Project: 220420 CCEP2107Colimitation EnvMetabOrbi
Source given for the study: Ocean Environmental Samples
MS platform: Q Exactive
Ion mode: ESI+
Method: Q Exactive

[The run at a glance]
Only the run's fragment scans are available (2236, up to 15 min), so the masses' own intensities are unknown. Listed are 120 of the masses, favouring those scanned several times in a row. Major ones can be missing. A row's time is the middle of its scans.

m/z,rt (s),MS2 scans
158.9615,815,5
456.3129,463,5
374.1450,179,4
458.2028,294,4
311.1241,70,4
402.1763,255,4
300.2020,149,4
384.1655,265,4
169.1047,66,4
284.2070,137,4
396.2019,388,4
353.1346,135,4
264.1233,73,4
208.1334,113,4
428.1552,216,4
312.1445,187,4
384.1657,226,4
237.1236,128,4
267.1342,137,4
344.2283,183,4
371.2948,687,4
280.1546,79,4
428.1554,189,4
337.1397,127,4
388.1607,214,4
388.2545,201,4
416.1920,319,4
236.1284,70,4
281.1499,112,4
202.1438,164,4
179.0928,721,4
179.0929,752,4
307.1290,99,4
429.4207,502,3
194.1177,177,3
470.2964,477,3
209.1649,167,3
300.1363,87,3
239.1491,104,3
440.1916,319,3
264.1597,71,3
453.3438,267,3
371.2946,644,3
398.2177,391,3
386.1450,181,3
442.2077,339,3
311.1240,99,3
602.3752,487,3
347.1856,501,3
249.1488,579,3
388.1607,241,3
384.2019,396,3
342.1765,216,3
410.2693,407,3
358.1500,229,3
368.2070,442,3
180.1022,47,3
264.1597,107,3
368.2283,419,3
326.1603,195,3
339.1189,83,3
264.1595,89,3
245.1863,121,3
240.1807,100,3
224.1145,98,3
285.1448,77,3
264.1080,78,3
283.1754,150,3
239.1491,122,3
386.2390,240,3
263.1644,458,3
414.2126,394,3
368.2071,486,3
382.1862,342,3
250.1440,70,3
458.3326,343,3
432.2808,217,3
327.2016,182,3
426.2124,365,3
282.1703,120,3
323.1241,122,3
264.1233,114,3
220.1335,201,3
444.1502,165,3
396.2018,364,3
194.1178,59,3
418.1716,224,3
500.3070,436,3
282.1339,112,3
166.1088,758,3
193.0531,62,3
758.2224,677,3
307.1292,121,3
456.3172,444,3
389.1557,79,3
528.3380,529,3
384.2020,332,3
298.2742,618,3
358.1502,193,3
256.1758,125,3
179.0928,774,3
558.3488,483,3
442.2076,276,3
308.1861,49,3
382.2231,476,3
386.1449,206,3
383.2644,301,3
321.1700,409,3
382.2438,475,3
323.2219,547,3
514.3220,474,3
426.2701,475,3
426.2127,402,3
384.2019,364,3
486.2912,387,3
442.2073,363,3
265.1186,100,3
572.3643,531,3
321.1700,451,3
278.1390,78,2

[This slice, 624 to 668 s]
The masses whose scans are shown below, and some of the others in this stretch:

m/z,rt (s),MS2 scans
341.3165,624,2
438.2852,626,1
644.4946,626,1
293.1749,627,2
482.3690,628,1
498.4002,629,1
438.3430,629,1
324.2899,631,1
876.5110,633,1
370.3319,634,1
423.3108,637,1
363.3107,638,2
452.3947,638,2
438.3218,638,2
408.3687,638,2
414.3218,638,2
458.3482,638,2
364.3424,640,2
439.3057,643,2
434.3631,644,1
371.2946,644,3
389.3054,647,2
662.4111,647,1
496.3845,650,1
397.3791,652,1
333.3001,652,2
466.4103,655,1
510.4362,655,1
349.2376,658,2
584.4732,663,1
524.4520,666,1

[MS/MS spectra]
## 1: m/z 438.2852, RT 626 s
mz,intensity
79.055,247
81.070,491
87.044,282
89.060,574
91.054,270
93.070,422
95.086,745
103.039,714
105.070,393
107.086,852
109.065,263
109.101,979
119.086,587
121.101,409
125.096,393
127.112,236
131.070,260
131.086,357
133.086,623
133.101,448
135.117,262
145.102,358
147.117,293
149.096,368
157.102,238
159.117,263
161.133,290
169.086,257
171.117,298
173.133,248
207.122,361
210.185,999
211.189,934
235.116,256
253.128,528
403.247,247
Ion formula C24H40NO6+; adduct and structure open. (p = 1.00).
Peak formulas, by exact mass:
79.055: C6H7+
81.070: C6H9+
87.044: C4H7O2+
91.054: C7H7+
93.070: C7H9+
95.086: C7H11+
103.039: C4H7O3+
105.070: C8H9+
107.086: C8H11+
109.065: C7H9O+
109.101: C8H13+
119.086: C9H11+
121.101: C9H13+
125.096: C8H13O+
127.112: C8H15O+
131.070: C6H11O3+
131.086: C10H11+
133.101: C10H13+
135.117: C10H15+
145.102: C11H13+
147.117: C11H15+
149.096: C10H13O+
157.102: C12H13+
159.117: C12H15+
161.133: C12H17+
169.086: C9H13O3+
171.117: C13H15+
173.133: C13H17+
207.122: C9H19O5+
210.185: C13H24NO+

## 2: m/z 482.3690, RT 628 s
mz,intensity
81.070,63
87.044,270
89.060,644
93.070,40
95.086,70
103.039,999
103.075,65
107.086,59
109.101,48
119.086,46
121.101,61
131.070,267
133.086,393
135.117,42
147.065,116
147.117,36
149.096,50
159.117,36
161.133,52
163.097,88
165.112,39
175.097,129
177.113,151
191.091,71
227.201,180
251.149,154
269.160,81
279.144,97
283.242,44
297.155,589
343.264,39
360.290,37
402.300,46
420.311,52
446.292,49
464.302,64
Ion C24H52NO8+, likely [M+NH4]+ of C24H48O8; structure open. (p = 0.97).
Peak formulas, by exact mass:
81.070: C6H9+
87.044: C4H7O2+
89.060: C4H9O2+
93.070: C7H9+
95.086: C7H11+
103.039: C4H7O3+
103.075: C5H11O2+
107.086: C8H11+
109.101: C8H13+
119.086: C9H11+
121.101: C9H13+
131.070: C6H11O3+
133.086: C6H13O3+
135.117: C10H15+
147.065: C6H11O4+
149.096: C10H13O+
161.133: C12H17+
163.097: C7H15O4+
175.097: C8H15O4+
177.113: C8H17O4+
191.091: C8H15O5+
227.201: C14H27O2+
251.149: C11H23O6+
269.160: C11H25O7+
297.155: C12H25O8+

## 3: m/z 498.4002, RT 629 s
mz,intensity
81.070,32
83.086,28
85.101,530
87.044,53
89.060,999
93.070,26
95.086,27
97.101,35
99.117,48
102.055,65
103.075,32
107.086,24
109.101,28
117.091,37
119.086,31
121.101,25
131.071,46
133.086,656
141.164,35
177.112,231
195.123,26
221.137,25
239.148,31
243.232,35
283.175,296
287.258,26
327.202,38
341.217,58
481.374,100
Ion C25H56NO8+, likely [M+NH4]+ of C25H52O8; structure open. (p = 0.96). Likely class: Organooxygen compounds.
Peak formulas, by exact mass:
85.101: C6H13+
87.044: C4H7O2+
89.060: C4H9O2+
99.117: C7H15+
131.071: C6H11O3+
133.086: C6H13O3+
177.112: C8H17O4+
283.175: C12H27O7+
341.217: C15H33O8+
481.374: C25H53O8+ (loss of NH3)
Ranked candidates for C25H52O8 [M+NH4]+:
CCCCCCCCCCCOCCOCCOCCOCCOCCOCCOCCO 0.37
other 0.63

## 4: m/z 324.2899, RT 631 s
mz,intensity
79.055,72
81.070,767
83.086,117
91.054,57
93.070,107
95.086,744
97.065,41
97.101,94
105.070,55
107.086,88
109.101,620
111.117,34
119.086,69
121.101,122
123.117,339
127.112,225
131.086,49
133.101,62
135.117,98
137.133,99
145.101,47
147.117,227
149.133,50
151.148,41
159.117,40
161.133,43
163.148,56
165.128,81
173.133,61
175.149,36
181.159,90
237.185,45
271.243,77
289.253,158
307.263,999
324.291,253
Ion formula C20H38NO2+; adduct and structure open. (p = 1.00).
Peak formulas, by exact mass:
79.055: C6H7+
81.070: C6H9+
83.086: C6H11+
91.054: C7H7+
93.070: C7H9+
95.086: C7H11+
97.065: C6H9O+
97.101: C7H13+
105.070: C8H9+
107.086: C8H11+
109.101: C8H13+
119.086: C9H11+
121.101: C9H13+
123.117: C9H15+
127.112: C8H15O+
131.086: C10H11+
133.101: C10H13+
135.117: C10H15+
137.133: C10H17+
145.101: C11H13+
147.117: C11H15+
149.133: C11H17+
151.148: C11H19+
161.133: C12H17+
163.148: C12H19+
165.128: C11H17O+
173.133: C13H17+
181.159: C12H21O+
237.185: C15H25O2+ (loss of C5H13N)
271.243: C20H31+ (loss of 2 H2O + NH3)
289.253: C20H33O+ (loss of H2O + NH3)
307.263: C20H35O2+ (loss of NH3)
324.291: C20H38NO2+ (precursor)

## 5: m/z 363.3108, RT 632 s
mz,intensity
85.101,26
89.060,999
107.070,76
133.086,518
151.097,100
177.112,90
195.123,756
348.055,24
[M+H]+ of C20H42O5; a weak lead is 3,6,9,12-Tetraoxatetracosan-1-ol, CCCCCCCCCCCCOCCOCCOCCOCCO or something close to it. (p = 0.50). Likely class: Organooxygen compounds.
Peak formulas, by exact mass:
107.070: C4H11O3+
151.097: C6H15O4+
195.123: C8H19O5+

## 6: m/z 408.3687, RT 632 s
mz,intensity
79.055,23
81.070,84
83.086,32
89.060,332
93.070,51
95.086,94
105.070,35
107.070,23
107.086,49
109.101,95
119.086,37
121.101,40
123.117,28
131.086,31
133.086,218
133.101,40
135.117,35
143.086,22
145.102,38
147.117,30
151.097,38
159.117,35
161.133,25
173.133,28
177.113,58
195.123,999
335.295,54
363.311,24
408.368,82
Ion C22H50NO5+, likely [M+NH4]+ of C22H46O5; structure open. (p = 0.80). Likely class: Organooxygen compounds.
Peak formulas, by exact mass:
81.070: C6H9+
93.070: C7H9+
95.086: C7H11+
107.086: C8H11+
109.101: C8H13+
195.123: C8H19O5+
408.368: C22H50NO5+ (precursor)
Ranked candidates for C22H46O5 [M+NH4]+:
2-[2-[2-(2-tetradecoxyethoxy)ethoxy]ethoxy]ethanol, CCCCCCCCCCCCCCOCCOCCOCCOCCO 0.29
CCCCCCCCCCCCC(C)OCCOCCOCCOCCO (in silico) 0.03
other 0.68

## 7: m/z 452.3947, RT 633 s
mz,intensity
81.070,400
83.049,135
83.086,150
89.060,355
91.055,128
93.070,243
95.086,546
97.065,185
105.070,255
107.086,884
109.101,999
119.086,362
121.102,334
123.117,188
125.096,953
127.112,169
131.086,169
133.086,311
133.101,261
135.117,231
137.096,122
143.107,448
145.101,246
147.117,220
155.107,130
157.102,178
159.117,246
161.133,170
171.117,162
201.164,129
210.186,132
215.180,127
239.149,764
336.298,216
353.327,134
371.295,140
Ion C24H54NO6+, likely [M+NH4]+ of C24H50O6; structure open. This scan alone may not settle the call. (p = 0.83).
Peak formulas, by exact mass:
81.070: C6H9+
83.049: C5H7O+
83.086: C6H11+
91.055: C7H7+
93.070: C7H9+
95.086: C7H11+
97.065: C6H9O+
105.070: C8H9+
107.086: C8H11+
109.101: C8H13+
119.086: C9H11+
121.102: C9H13+
123.117: C9H15+
125.096: C8H13O+
127.112: C8H15O+
131.086: C10H11+
133.101: C10H13+
135.117: C10H15+
137.096: C9H13O+
143.107: C8H15O2+
145.101: C11H13+
147.117: C11H15+
155.107: C9H15O2+
157.102: C12H13+
159.117: C12H15+
161.133: C12H17+
171.117: C13H15+
201.164: C15H21+
210.186: C13H24NO+
215.180: C16H23+
239.149: C10H23O6+

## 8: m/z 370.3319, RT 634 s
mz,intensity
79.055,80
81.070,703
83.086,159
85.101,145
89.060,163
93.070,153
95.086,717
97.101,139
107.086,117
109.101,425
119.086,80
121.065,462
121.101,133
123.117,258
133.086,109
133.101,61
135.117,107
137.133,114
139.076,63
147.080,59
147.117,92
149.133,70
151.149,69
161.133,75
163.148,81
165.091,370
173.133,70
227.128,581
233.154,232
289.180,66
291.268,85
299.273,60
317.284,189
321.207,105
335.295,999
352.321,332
Ion formula C22H44NO3+; adduct and structure open. (p = 0.99).
Peak formulas, by exact mass:
79.055: C6H7+
81.070: C6H9+
83.086: C6H11+
85.101: C6H13+
93.070: C7H9+
95.086: C7H11+
97.101: C7H13+
107.086: C8H11+
109.101: C8H13+
119.086: C9H11+
121.065: C8H9O+
121.101: C9H13+
123.117: C9H15+
133.101: C10H13+
135.117: C10H15+
137.133: C10H17+
139.076: C8H11O2+
147.080: C10H11O+
147.117: C11H15+
149.133: C11H17+
151.149: C11H19+
161.133: C12H17+
163.148: C12H19+
165.091: C10H13O2+
173.133: C13H17+
291.268: C20H35O+
299.273: C22H35+
317.284: C22H37O+ (loss of 2 H2O + NH3)
335.295: C22H39O2+ (loss of H2O + NH3)
352.321: C22H42NO2+ (loss of H2O)

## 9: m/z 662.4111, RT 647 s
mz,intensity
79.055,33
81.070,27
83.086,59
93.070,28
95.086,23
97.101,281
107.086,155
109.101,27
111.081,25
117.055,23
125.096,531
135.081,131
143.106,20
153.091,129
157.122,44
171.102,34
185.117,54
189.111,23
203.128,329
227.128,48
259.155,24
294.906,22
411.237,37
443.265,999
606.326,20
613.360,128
Ion C33H60NO12+, likely [M+NH4]+ of C33H56O12; structure open. (p = 1.00).
Peak formulas, by exact mass:
83.086: C6H11+
97.101: C7H13+
107.086: C8H11+
125.096: C8H13O+
135.081: C9H11O+
153.091: C9H13O2+
157.122: C9H17O2+
185.117: C10H17O3+
203.128: C10H19O4+
227.128: C12H19O4+
443.265: C23H39O8+
613.360: C32H53O11+
Ranked candidates for C33H56O12 [M+NH4]+:
COC(=O)CCCCCCCC(=O)OCC(COC(=O)CCCCCCCC(=O)OC)OC(=O)CCCCCCCC(=O)OC (in silico) 0.17
other 0.83

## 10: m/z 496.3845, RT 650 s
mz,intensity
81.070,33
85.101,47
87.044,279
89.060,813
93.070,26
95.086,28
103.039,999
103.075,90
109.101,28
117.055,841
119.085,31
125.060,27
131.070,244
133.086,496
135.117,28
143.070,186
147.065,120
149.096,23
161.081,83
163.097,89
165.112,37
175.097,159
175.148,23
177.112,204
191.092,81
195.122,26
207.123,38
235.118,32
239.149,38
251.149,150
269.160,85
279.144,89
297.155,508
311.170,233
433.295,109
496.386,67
Ion C25H54NO8+, likely [M+NH4]+ of C25H50O8; structure open. (p = 0.90). Likely class: Carboxylic acids and derivatives.
Peak formulas, by exact mass:
85.101: C6H13+
87.044: C4H7O2+
89.060: C4H9O2+
103.039: C4H7O3+
103.075: C5H11O2+
117.055: C5H9O3+
131.070: C6H11O3+
133.086: C6H13O3+
143.070: C7H11O3+
147.065: C6H11O4+
161.081: C7H13O4+
163.097: C7H15O4+
175.097: C8H15O4+
177.112: C8H17O4+
191.092: C8H15O5+
251.149: C11H23O6+
269.160: C11H25O7+
297.155: C12H25O8+
311.170: C13H27O8+
496.386: C25H54NO8+ (precursor)

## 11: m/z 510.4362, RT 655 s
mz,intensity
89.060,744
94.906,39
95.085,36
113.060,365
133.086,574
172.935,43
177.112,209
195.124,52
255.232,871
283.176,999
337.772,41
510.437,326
Ion C27H60NO7+, likely [M+NH4]+ of C27H56O7; structure open. (p = 0.97). Likely class: Organooxygen compounds.
Peak formulas, by exact mass:
113.060: C6H9O2+
195.124: C8H19O5+
255.232: C16H31O2+
283.176: C12H27O7+
510.437: C27H60NO7+ (precursor)
Ranked candidates for C27H56O7 [M+NH4]+:
CCCCCCCCCCCCCCCOCCOCCOCCOCCOCCOCCO 0.46
other 0.54

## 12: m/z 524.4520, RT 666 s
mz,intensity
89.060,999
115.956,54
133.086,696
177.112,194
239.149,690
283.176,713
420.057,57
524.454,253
Ion C28H62NO7+, likely [M+NH4]+ of C28H58O7; structure open. (p = 0.93).
Peak formulas, by exact mass:
239.149: C10H23O6+
283.176: C12H27O7+
524.454: C28H62NO7+ (precursor)
Ranked candidates for C28H58O7 [M+NH4]+:
CCCCCCCCCCCCCCCCOCCOCCOCCOCCOCCOCCO 0.45
CCCCCCCCCCCCCCC(C)OCCOCCOCCOCCOCCOCCO (in silico) 0.04
other 0.51

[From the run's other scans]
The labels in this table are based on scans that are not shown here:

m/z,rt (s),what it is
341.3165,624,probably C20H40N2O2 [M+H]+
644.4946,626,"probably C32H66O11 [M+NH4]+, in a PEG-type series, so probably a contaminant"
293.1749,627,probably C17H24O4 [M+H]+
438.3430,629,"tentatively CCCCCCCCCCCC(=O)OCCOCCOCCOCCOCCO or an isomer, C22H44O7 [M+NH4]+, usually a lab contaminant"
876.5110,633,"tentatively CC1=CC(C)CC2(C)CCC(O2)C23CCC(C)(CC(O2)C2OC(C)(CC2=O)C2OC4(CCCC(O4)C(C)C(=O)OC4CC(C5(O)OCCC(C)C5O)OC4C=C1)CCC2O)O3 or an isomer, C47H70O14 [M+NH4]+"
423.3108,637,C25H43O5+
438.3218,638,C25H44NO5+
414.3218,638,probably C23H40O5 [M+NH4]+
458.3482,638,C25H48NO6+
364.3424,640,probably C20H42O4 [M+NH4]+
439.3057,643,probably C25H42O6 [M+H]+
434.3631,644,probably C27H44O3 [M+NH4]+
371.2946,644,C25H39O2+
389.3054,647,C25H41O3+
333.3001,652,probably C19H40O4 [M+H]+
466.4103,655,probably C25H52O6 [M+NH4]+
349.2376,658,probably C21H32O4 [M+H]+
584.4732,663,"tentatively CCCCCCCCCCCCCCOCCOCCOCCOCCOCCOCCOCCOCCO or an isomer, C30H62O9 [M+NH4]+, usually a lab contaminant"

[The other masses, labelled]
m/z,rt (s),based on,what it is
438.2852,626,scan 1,C24H40NO6+
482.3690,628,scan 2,probably C24H48O8 [M+NH4]+
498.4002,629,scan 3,probably C25H52O8 [M+NH4]+
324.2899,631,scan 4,C20H38NO2+
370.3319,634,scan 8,C22H44NO3+
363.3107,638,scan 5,"tentatively 3,6,9,12-Tetraoxatetracosan-1-ol or an isomer, C20H42O5 [M+H]+, usually a lab contaminant"
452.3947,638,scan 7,probably C24H50O6 [M+NH4]+
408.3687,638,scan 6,probably C22H46O5 [M+NH4]+
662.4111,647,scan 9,probably C33H56O12 [M+NH4]+
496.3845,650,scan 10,probably C25H50O8 [M+NH4]+
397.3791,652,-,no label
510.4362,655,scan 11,probably C27H56O7 [M+NH4]+
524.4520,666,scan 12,probably C28H58O7 [M+NH4]+